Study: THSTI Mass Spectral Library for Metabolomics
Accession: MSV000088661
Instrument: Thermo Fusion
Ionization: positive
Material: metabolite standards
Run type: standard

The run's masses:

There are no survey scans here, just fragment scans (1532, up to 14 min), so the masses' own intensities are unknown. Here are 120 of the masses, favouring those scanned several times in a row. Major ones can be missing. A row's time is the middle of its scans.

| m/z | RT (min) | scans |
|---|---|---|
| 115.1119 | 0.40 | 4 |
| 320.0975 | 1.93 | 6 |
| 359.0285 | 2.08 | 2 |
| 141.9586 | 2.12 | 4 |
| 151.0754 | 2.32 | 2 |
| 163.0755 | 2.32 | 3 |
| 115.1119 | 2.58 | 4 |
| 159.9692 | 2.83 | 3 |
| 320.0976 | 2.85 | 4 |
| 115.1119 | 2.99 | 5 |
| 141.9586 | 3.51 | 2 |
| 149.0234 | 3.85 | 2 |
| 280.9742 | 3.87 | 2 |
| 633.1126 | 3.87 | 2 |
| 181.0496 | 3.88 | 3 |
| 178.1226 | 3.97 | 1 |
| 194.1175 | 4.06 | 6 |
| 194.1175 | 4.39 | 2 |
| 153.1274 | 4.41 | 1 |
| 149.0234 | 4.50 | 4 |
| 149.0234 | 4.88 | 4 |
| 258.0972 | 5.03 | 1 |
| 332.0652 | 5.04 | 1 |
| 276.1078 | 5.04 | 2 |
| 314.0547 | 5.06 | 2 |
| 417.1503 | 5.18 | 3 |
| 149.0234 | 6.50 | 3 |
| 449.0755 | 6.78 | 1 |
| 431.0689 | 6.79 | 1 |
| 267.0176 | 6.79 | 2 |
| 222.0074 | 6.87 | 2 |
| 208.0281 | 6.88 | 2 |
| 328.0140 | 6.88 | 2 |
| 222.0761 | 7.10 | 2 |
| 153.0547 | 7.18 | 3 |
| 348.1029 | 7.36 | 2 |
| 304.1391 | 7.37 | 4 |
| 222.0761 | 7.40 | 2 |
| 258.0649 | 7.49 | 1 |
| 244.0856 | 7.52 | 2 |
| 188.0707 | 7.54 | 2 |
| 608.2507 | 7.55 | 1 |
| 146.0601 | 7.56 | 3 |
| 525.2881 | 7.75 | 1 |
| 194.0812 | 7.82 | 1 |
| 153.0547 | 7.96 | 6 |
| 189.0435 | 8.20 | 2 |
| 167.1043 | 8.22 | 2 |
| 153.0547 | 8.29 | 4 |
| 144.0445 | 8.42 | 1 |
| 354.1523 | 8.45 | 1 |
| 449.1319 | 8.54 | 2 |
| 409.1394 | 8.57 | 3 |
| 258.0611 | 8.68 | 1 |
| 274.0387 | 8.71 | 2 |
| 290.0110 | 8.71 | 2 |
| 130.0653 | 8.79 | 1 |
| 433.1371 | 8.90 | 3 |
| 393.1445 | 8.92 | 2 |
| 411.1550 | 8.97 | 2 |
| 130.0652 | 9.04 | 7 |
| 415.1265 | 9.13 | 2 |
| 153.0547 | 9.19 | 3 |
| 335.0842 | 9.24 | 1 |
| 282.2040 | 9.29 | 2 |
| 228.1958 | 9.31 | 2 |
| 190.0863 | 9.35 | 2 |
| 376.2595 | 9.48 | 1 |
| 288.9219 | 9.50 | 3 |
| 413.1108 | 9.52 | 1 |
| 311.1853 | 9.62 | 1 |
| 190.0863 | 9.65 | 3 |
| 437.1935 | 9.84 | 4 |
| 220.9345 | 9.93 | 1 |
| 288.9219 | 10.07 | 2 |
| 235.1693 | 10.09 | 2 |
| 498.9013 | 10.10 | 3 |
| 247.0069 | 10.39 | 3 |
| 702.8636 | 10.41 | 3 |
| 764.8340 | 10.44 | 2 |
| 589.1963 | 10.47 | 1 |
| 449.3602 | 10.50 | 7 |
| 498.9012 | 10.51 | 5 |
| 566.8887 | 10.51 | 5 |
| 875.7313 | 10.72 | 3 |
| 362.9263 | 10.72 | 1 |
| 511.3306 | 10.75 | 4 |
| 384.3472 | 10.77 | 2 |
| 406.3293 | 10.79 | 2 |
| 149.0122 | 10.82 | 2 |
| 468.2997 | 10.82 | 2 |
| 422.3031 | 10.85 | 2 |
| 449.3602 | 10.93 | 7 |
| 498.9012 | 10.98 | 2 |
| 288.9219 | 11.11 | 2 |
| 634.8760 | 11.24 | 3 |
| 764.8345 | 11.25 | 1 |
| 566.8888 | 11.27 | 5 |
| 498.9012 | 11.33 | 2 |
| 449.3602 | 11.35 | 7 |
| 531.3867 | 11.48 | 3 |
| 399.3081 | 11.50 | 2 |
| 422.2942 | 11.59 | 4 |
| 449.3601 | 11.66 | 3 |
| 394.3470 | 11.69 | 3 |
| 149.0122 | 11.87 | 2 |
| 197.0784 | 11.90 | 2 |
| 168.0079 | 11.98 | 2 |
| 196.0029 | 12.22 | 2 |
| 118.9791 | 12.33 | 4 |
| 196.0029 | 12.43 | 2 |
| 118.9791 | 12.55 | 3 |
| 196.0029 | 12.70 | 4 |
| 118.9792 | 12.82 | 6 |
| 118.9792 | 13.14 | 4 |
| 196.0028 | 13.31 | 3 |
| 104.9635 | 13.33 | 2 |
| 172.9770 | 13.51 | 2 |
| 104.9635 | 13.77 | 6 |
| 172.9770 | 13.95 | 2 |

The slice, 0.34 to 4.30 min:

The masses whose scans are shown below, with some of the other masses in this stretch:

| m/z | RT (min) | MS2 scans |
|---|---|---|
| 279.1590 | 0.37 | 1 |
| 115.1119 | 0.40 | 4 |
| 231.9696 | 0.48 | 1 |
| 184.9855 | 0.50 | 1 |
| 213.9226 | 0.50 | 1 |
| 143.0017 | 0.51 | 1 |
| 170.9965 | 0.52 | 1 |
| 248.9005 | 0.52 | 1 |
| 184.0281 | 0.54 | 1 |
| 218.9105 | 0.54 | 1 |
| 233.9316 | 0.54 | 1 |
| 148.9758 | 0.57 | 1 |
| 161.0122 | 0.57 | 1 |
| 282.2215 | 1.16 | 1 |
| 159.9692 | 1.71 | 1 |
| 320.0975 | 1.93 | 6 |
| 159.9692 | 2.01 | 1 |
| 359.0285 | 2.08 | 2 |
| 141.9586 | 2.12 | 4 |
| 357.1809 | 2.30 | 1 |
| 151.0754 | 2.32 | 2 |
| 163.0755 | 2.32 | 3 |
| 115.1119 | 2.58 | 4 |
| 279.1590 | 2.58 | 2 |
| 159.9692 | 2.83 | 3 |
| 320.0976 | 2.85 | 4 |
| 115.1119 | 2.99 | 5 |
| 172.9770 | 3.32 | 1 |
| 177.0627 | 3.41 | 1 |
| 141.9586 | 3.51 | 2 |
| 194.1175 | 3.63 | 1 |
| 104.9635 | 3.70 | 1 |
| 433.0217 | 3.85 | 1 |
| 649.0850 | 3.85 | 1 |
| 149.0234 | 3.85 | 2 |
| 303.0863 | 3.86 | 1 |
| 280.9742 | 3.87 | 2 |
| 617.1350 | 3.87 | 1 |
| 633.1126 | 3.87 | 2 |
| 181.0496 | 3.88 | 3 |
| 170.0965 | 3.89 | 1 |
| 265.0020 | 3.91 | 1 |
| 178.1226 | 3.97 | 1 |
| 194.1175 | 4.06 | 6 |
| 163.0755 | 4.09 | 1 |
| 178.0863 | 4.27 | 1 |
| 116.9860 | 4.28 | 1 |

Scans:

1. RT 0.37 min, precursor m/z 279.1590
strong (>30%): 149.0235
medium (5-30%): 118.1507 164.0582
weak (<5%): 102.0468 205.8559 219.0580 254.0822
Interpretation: Likely formula C16H22O4 ([M+H]+, ion C16H23O4+). Likely class: Benzene and substituted derivatives.

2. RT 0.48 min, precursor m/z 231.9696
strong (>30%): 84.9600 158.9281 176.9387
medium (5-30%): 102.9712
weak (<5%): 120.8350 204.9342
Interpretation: Reads as inorganic or metal-containing ion.

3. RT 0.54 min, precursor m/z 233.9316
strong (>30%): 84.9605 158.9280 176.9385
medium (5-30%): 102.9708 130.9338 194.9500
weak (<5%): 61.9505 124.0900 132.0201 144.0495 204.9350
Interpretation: Reads as inorganic or metal-containing ion.

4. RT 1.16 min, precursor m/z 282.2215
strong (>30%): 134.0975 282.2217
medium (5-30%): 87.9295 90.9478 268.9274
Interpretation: Likely formula C20H27N ([M+H]+, ion C20H28N+).

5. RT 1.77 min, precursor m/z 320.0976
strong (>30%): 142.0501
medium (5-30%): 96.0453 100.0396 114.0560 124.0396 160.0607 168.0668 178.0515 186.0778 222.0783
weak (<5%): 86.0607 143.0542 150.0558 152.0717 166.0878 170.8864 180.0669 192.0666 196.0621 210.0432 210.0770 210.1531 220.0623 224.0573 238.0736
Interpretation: Ion formula C12H18NO9+; adduct and structure open.

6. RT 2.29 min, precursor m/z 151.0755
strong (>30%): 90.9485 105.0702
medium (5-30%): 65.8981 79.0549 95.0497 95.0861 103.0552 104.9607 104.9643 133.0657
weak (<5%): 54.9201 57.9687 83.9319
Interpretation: Likely formula C9H10O2 ([M+H]+, ion C9H11O2+).
Possible structures for C9H10O2 [M+H]+ (probability):
  Hydratropic acid, CC(C(=O)O)c1ccccc1 0.22
  1-Phenylethyl formate, CC(OC=O)c1ccccc1 0.04
  3,5-dimethylbenzoic acid, Cc1cc(C)cc(C(=O)O)c1 0.03
  Phenylacetylcarbinol, CC(=O)C(O)c1ccccc1 0.03
  none of these 0.68

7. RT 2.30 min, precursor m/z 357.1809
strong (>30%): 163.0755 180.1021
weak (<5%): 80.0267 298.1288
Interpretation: Likely formula C20H24N2O4 ([M+H]+, ion C20H25N2O4+).
Possible structures for C20H24N2O4 [M+H]+ (probability):
  C=CCOc1ccc(NC(=O)CNc2cccc(OCCOC)c2)cc1 0.09
  C=CCOc1cccc(NC(=O)CNc2cccc(OCCOC)c2)c1 0.05
  COC(=O)C(Cc1ccccc1)NC(=O)NCCc1ccc(OC)cc1 0.03
  none of these 0.83

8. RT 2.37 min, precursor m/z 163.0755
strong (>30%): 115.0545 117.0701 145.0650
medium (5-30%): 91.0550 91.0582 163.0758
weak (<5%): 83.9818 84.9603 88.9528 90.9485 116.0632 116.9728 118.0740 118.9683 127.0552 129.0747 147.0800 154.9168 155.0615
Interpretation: Ion formula C10H11O2+; adduct and structure open.

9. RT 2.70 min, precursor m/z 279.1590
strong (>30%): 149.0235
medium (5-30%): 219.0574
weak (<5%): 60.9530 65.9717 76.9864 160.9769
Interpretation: Likely formula C16H22O4 ([M+H]+, ion C16H23O4+). Likely class: Benzene and substituted derivatives.

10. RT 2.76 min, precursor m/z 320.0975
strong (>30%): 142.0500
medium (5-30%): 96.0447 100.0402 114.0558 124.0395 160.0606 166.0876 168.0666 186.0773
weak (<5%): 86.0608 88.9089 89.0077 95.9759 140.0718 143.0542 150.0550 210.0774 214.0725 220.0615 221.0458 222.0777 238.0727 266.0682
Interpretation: Ion formula C12H18NO9+; adduct and structure open.

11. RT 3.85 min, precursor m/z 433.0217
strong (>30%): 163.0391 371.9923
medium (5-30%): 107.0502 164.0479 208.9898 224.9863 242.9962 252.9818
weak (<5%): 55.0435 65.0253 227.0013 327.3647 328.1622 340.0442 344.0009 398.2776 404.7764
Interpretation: Tentative formulas, best first: C13H14N4O9PS+, score 0.08.

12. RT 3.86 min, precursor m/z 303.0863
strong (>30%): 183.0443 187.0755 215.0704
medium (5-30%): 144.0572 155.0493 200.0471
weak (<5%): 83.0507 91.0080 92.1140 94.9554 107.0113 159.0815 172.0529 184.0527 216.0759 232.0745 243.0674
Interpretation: Likely COc1cc(C=O)cc(-c2cc(C=O)cc(OC)c2O)c1O (C16H14O6, [M+H]+). Likely class: Phenols.
Possible structures for C16H14O6 [M+H]+ (probability):
  COc1cc(C=O)cc(-c2cc(C=O)cc(OC)c2O)c1O 0.70
  none of these 0.30

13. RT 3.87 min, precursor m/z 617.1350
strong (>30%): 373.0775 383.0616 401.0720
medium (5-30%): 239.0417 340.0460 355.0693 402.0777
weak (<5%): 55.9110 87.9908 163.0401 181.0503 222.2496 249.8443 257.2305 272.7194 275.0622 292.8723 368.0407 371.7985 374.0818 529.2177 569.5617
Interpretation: No confident match or formula.

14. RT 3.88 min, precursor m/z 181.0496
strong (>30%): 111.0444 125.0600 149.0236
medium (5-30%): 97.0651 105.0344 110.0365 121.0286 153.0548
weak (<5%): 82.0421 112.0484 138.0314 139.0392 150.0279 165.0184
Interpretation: Ion formula C9H9O4+; adduct and structure open.

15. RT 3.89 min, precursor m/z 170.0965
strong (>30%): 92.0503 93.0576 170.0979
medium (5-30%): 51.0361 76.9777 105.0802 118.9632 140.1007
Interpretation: Ion formula C12H12N+; adduct and structure open. Likely class: Benzene and substituted derivatives.

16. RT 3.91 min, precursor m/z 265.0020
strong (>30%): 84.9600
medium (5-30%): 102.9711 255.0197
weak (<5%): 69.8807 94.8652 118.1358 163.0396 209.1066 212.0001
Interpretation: Reads as inorganic or metal-containing ion.

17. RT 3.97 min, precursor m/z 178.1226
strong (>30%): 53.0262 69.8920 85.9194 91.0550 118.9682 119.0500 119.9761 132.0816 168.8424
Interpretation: Likely formula C11H15NO ([M+H]+, ion C11H16NO+).
Possible structures for C11H15NO [M+H]+ (probability):
  3-methyl-N-propylbenzamide, CCCNC(=O)c1cccc(C)c1 0.11
  none of these 0.89

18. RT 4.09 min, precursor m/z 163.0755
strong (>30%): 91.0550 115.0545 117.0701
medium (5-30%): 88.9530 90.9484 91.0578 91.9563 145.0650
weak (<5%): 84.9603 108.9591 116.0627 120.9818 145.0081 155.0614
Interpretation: Ion formula C10H11O2+; adduct and structure open.

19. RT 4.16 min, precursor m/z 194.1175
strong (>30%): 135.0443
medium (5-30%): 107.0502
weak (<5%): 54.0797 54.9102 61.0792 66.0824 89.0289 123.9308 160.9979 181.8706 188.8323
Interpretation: Ion formula C11H16NO2+; adduct and structure open.

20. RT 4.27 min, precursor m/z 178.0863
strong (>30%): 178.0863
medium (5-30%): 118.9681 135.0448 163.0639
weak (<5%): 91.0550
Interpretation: Likely formula C10H11NO2 ([M+H]+, ion C10H12NO2+).
Possible structures for C10H11NO2 [M+H]+ (probability):
  6-methoxy-3,4-dihydroisoquinolin-7-ol, COc1cc2c(cc1O)C=NCC2 0.10
  none of these 0.90

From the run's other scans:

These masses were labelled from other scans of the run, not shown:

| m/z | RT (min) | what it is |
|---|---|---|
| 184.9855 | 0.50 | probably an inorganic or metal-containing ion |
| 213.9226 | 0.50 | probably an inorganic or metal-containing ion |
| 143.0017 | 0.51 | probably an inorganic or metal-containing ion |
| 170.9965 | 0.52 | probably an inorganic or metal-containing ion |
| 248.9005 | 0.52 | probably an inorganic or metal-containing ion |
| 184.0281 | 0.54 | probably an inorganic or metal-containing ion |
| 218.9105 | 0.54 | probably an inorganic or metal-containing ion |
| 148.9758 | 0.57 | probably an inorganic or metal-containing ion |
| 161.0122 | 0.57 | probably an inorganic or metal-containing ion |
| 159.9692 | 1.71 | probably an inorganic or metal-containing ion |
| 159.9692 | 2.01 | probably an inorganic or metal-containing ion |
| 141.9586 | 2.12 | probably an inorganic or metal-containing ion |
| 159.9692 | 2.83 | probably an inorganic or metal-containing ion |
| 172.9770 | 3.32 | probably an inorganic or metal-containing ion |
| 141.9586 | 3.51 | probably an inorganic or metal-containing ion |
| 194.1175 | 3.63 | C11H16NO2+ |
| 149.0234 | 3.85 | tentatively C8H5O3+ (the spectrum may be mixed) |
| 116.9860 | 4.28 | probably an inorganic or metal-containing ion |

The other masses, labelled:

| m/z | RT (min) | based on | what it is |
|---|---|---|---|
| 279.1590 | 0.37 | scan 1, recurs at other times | probably C16H22O4 [M+H]+ (perhaps background, or a peak's tail) |
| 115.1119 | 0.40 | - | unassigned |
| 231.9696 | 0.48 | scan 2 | probably an inorganic or metal-containing ion |
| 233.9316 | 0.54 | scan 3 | probably an inorganic or metal-containing ion |
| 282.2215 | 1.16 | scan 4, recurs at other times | probably C20H27N [M+H]+ (perhaps background, or a peak's tail) |
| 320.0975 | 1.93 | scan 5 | C12H18NO9+ |
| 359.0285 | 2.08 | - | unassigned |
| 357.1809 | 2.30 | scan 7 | probably C20H24N2O4 [M+H]+ |
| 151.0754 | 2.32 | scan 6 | probably C9H10O2 [M+H]+ |
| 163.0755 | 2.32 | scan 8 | C10H11O2+ |
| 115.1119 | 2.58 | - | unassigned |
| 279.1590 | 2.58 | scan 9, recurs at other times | probably C16H22O4 [M+H]+ (perhaps background, or a peak's tail) |
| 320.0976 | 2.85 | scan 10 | C12H18NO9+ |
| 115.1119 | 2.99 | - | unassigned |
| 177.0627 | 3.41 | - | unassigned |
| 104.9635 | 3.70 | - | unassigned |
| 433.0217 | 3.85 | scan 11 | unassigned |
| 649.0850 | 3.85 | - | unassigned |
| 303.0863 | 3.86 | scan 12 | likely COc1cc(C=O)cc(-c2cc(C=O)cc(OC)c2O)c1O, C16H14O6 [M+H]+ |
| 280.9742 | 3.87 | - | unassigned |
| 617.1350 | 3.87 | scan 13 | unassigned |
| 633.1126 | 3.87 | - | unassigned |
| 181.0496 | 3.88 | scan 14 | C9H9O4+ |
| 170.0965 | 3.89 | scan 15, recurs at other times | C12H12N+ (perhaps background, or a peak's tail) |
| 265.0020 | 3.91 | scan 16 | probably an inorganic or metal-containing ion |
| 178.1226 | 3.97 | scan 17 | probably C11H15NO [M+H]+ |
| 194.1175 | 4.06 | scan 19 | C11H16NO2+ |
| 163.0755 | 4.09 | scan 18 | C10H11O2+ |
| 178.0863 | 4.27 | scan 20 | probably C10H11NO2 [M+H]+ |